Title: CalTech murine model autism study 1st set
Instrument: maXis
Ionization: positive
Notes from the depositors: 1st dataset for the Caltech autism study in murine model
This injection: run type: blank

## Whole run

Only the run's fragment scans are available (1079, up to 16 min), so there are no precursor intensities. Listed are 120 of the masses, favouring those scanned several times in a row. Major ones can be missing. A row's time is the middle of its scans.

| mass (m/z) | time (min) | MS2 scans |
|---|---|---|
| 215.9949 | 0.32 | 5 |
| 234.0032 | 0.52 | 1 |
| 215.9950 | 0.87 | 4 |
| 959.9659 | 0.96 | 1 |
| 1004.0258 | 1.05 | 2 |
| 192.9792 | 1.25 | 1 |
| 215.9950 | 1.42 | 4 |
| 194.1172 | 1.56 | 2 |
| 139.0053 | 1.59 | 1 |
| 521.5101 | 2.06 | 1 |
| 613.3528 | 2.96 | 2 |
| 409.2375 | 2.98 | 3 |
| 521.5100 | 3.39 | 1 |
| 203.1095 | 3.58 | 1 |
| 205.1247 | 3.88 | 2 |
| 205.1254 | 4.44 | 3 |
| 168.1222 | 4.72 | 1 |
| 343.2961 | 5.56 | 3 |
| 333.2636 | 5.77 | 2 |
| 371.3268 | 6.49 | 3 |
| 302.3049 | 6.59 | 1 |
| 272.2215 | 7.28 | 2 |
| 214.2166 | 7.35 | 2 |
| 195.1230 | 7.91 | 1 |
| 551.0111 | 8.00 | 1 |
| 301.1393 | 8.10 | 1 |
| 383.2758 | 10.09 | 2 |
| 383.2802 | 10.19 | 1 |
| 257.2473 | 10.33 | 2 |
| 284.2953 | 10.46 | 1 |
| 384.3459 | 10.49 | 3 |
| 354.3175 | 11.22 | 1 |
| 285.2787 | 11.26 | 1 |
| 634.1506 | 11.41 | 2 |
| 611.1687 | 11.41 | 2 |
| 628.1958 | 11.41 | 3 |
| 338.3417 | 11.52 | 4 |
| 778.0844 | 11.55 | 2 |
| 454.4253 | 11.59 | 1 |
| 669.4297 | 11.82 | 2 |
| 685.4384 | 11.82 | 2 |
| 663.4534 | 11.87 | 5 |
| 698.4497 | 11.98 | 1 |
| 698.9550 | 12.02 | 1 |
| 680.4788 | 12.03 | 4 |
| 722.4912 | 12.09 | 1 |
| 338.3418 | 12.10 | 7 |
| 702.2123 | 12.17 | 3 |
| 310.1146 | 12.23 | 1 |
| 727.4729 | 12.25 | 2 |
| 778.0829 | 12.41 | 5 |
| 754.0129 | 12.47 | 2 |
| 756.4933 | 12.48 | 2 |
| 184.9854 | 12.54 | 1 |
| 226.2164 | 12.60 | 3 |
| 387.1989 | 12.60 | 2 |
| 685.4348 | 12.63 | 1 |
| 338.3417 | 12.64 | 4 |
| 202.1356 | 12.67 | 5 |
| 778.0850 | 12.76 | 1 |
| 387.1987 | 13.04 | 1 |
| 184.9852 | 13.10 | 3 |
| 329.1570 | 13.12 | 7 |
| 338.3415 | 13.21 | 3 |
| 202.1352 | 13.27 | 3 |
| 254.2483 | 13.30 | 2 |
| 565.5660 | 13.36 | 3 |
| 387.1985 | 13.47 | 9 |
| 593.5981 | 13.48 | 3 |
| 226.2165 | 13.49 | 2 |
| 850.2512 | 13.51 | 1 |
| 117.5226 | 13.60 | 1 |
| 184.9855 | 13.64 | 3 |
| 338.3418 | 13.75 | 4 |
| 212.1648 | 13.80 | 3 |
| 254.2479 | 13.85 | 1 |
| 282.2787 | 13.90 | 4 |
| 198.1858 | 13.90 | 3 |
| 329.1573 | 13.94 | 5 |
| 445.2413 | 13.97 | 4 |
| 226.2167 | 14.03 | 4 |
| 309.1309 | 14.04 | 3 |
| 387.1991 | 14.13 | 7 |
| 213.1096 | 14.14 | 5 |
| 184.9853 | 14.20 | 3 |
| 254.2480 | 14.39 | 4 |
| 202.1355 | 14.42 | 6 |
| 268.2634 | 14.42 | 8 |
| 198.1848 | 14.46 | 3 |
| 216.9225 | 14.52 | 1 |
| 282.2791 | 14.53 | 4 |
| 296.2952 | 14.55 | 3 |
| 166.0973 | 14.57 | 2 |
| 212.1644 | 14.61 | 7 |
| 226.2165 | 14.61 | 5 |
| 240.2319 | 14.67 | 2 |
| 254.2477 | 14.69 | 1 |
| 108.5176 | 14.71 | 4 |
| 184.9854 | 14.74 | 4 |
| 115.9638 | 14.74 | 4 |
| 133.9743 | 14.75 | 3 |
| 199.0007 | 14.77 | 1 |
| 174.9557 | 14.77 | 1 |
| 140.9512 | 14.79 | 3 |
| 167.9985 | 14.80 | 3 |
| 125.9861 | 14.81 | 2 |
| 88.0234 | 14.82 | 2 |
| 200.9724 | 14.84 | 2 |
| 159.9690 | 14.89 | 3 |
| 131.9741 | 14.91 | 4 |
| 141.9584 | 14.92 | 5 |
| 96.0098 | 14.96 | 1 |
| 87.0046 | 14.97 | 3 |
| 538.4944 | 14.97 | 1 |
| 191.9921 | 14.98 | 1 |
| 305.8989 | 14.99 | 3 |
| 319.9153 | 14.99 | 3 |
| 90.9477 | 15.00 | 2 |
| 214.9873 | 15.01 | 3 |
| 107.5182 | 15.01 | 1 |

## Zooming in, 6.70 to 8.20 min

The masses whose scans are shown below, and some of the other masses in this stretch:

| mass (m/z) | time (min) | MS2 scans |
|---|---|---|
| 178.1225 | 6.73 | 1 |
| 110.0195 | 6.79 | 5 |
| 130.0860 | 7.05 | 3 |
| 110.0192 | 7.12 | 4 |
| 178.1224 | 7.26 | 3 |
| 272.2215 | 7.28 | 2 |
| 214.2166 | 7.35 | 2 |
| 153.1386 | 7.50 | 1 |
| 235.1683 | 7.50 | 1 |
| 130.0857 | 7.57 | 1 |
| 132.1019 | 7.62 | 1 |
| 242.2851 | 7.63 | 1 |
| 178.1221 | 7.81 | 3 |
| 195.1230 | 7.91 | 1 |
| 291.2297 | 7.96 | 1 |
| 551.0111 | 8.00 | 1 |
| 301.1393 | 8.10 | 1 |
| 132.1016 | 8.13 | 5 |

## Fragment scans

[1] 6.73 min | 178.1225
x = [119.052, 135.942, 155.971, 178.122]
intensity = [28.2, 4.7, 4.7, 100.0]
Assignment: Best ion formula, uncertain: C11H16NO+.

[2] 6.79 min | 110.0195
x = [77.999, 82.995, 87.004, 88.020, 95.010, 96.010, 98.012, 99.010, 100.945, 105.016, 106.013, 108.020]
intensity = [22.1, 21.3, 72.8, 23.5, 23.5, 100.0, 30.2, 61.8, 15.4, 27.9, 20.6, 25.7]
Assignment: Likely inorganic or metal-containing ion. A better scan would help confirm this. Estimated probability 0.80.

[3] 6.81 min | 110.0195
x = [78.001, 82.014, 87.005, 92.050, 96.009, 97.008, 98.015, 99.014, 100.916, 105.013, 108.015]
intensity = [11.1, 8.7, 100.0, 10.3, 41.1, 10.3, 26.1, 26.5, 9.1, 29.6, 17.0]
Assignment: Likely inorganic or metal-containing ion. Estimated probability 0.81.

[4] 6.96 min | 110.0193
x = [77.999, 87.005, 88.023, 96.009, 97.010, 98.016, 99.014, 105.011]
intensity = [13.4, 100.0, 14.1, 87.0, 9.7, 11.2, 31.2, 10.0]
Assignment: Likely inorganic or metal-containing ion. Estimated probability 0.81.

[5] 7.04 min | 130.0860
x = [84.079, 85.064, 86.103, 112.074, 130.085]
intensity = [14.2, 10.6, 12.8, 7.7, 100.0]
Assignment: Likely formula C6H11NO2 ([M+H]+, ion C6H12NO2+). Estimated probability 0.84.
Peak formulas, by exact mass:
  130.085 C6H12NO2+ precursor
  85.064 C5H9O+ (CH3NO lost)
  84.079 C5H10N+ (CH2O2 lost)
Ranked candidates for C6H11NO2 [M+H]+:
  5-hydroxy-3,3-dimethylpyrrolidin-2-one, CC1(C)CC(O)NC1=O, p=0.18
  Nipecotic acid, O=C(O)C1CCCNC1, p=0.15
  3-hydroxy-4-methylpiperidin-2-one, CC1CCNC(=O)C1O, p=0.15
  none of these, p=0.52

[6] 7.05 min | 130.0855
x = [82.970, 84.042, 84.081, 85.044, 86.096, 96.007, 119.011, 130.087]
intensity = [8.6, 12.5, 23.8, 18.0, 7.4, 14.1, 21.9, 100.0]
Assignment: Likely formula C6H11NO2 ([M+H]+, ion C6H12NO2+).

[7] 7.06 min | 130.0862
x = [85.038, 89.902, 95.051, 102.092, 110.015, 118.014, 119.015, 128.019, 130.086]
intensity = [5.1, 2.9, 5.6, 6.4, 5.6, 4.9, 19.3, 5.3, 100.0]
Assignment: Likely formula C6H11NO2 ([M+H]+, ion C6H12NO2+).

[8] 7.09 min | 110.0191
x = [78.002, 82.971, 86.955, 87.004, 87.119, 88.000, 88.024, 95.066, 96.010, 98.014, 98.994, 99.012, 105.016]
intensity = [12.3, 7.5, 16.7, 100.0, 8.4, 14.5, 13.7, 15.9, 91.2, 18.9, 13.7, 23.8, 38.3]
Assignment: Likely inorganic or metal-containing ion. A better scan would help confirm this. Estimated probability 0.80.

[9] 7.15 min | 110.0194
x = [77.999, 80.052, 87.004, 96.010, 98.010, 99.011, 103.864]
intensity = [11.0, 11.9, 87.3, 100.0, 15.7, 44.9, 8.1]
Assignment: Likely inorganic or metal-containing ion. Estimated probability 0.81.

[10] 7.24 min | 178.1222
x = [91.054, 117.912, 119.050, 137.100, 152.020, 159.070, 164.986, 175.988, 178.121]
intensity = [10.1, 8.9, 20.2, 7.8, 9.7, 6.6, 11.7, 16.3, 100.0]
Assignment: The ion is C11H16NO+.

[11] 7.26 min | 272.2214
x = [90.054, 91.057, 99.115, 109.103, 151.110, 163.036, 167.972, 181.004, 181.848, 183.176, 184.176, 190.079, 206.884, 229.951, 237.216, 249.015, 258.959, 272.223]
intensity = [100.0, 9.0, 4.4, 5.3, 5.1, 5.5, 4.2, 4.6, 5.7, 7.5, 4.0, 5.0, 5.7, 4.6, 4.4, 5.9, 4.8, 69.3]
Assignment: Likely formula C15H29NO3 ([M+H]+, ion C15H30NO3+). A better scan would help confirm this. Estimated probability 0.87.
Peak formulas, by exact mass:
  272.223 C15H30NO3+ precursor
  90.054 C3H8NO2+ (C12H22O lost)

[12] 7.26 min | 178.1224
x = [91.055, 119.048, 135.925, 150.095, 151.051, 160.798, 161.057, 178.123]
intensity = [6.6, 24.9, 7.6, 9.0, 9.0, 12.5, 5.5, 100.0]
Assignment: The ion is C11H16NO+.

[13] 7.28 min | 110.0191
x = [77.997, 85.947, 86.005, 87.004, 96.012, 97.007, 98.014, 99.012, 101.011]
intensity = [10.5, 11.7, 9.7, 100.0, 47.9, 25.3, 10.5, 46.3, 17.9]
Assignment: Likely inorganic or metal-containing ion. Estimated probability 0.81.

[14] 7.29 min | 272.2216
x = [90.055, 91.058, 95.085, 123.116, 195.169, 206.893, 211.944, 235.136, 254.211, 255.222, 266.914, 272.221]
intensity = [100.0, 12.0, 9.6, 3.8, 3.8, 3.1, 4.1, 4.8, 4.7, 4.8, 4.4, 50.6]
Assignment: The ion is C15H30NO3+. A better scan would help confirm this. Estimated probability 0.98.
Peak formulas, by exact mass:
  272.221 C15H30NO3+ precursor
  254.211 C15H28NO2+ (H2O lost)
  95.085 C7H11+ (C8H19NO3 lost)
  90.055 C3H8NO2+ (C12H22O lost)
Ranked candidates for C15H29NO3 [M+H]+:
  2-(dodecanoylamino)propanoic acid, CCCCCCCCCCCC(=O)NC(C)C(=O)O, p=0.10
  N-Dodecanoyl-N-methylglycine, CCCCCCCCCCCC(=O)N(C)CC(=O)O, p=0.06
  none of these, p=0.84

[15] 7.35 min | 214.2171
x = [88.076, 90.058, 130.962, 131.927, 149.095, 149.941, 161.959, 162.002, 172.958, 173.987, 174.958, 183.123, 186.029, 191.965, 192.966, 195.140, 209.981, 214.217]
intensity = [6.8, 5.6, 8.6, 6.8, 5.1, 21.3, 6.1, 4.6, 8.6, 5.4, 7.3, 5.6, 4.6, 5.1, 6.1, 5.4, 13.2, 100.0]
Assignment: Best ion formula, uncertain: C13H28NO+. The call may need more than this one scan.

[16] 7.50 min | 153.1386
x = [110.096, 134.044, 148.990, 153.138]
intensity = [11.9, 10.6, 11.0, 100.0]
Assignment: The ion is C9H17N2+.

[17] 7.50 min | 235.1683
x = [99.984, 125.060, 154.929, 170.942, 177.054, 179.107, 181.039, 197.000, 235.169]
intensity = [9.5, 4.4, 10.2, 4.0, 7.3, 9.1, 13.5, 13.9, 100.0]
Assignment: Best ion formula, uncertain: C15H23O2+.

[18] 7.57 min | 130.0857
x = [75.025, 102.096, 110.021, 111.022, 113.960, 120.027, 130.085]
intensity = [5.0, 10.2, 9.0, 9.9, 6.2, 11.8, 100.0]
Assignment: Best ion formula, uncertain: C6H12NO2+.

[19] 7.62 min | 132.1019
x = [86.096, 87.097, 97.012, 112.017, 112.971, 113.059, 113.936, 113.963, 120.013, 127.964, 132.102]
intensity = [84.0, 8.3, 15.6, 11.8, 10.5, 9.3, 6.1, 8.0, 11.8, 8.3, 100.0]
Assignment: Likely formula C6H13NO2 ([M+H]+, ion C6H14NO2+). A better scan would help confirm this. Estimated probability 0.93.
Peak formulas, by exact mass:
  132.102 C6H14NO2+ precursor
  86.096 C5H12N+ (CH2O2 lost)
Ranked candidates for C6H13NO2 [M+H]+:
  Leucine, CC(C)CC(N)C(=O)O, p=0.47
  Isoleucine, CCC(C)C(N)C(=O)O, p=0.06
  none of these, p=0.47

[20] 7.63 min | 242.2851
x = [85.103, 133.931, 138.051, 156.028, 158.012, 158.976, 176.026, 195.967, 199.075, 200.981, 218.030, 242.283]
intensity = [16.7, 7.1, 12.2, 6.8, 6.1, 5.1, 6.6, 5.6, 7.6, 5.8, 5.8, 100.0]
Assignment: Best ion formula, uncertain: C16H36N+.

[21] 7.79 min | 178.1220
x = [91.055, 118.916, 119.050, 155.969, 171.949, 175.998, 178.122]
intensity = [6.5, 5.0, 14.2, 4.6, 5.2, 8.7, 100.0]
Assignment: The ion is C11H16NO+.

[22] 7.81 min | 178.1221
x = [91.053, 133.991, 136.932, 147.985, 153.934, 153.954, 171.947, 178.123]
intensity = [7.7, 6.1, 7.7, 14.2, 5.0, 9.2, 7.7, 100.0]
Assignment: Best ion formula, uncertain: C11H16NO+.

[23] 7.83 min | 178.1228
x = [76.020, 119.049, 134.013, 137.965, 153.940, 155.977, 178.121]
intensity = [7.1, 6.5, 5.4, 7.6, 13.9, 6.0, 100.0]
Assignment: Best ion formula, uncertain: C11H16NO+. A better scan would help confirm this.

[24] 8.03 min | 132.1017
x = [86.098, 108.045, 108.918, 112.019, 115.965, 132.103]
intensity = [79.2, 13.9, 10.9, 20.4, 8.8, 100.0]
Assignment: The ion is C6H14NO2+. A better scan would help confirm this.

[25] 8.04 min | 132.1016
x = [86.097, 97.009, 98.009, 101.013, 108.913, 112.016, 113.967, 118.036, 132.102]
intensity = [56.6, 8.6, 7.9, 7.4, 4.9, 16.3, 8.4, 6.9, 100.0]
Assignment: Likely formula C6H13NO2 ([M+H]+, ion C6H14NO2+). A better scan would help confirm this. Estimated probability 0.93.
Peak formulas, by exact mass:
  132.102 C6H14NO2+ precursor
  86.097 C5H12N+ (CH2O2 lost)
Ranked candidates for C6H13NO2 [M+H]+:
  Leucine, CC(C)CC(N)C(=O)O, p=0.47
  Isoleucine, CCC(C)C(N)C(=O)O, p=0.06
  none of these, p=0.47

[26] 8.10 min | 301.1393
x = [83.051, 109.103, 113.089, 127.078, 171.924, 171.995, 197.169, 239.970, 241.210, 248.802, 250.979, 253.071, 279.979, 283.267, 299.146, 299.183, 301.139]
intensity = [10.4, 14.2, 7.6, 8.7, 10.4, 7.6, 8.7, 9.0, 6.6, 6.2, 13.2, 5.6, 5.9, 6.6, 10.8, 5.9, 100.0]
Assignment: Best ion formula, uncertain: C16H22NaO4+. This ion alone may not settle the call.

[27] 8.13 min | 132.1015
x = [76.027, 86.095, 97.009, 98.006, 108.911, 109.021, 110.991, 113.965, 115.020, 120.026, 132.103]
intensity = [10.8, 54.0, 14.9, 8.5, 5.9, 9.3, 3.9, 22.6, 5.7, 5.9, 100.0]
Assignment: The ion is C6H14NO2+. A better scan would help confirm this.

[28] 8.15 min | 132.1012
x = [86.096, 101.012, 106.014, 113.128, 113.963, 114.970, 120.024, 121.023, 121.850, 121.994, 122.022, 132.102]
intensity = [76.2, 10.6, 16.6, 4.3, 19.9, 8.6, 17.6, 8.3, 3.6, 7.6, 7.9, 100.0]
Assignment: The ion is C6H14NO2+. A better scan would help confirm this.

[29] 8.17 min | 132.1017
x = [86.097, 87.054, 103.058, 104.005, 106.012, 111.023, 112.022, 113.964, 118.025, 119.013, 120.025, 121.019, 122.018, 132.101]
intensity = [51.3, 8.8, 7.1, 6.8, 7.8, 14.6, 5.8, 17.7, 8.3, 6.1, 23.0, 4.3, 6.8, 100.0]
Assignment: The ion is C6H14NO2+.

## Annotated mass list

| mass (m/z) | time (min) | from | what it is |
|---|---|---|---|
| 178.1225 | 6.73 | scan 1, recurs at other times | tentatively C11H16NO+ (perhaps background, or a peak's tail) |
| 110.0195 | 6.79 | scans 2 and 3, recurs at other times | probably an inorganic or metal-containing ion (perhaps background, or a peak's tail) |
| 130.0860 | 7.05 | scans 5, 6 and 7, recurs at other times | probably C6H11NO2 [M+H]+ (perhaps background, or a peak's tail) |
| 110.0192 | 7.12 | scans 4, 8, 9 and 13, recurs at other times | probably an inorganic or metal-containing ion (perhaps background, or a peak's tail) |
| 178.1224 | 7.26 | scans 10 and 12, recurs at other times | probably C11H16NO+ (perhaps background, or a peak's tail) |
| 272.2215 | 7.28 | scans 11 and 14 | probably C15H29NO3 [M+H]+ |
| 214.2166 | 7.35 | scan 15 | tentatively C13H28NO+ |
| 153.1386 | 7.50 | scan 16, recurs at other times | probably C9H17N2+ (perhaps background, or a peak's tail) |
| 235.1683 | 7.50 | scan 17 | tentatively C15H23O2+ |
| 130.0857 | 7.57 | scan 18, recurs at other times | tentatively C6H12NO2+ (perhaps background, or a peak's tail) |
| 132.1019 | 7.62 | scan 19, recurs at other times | probably C6H13NO2 [M+H]+ (perhaps background, or a peak's tail) |
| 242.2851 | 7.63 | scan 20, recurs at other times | tentatively C16H36N+ (perhaps background, or a peak's tail) |
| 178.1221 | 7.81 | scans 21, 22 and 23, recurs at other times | probably C11H16NO+ (perhaps background, or a peak's tail) |
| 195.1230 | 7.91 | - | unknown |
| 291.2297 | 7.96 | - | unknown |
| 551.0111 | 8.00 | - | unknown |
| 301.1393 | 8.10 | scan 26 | tentatively C16H22NaO4+ |
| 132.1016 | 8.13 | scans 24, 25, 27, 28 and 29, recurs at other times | probably C6H13NO2 [M+H]+ (perhaps background, or a peak's tail) |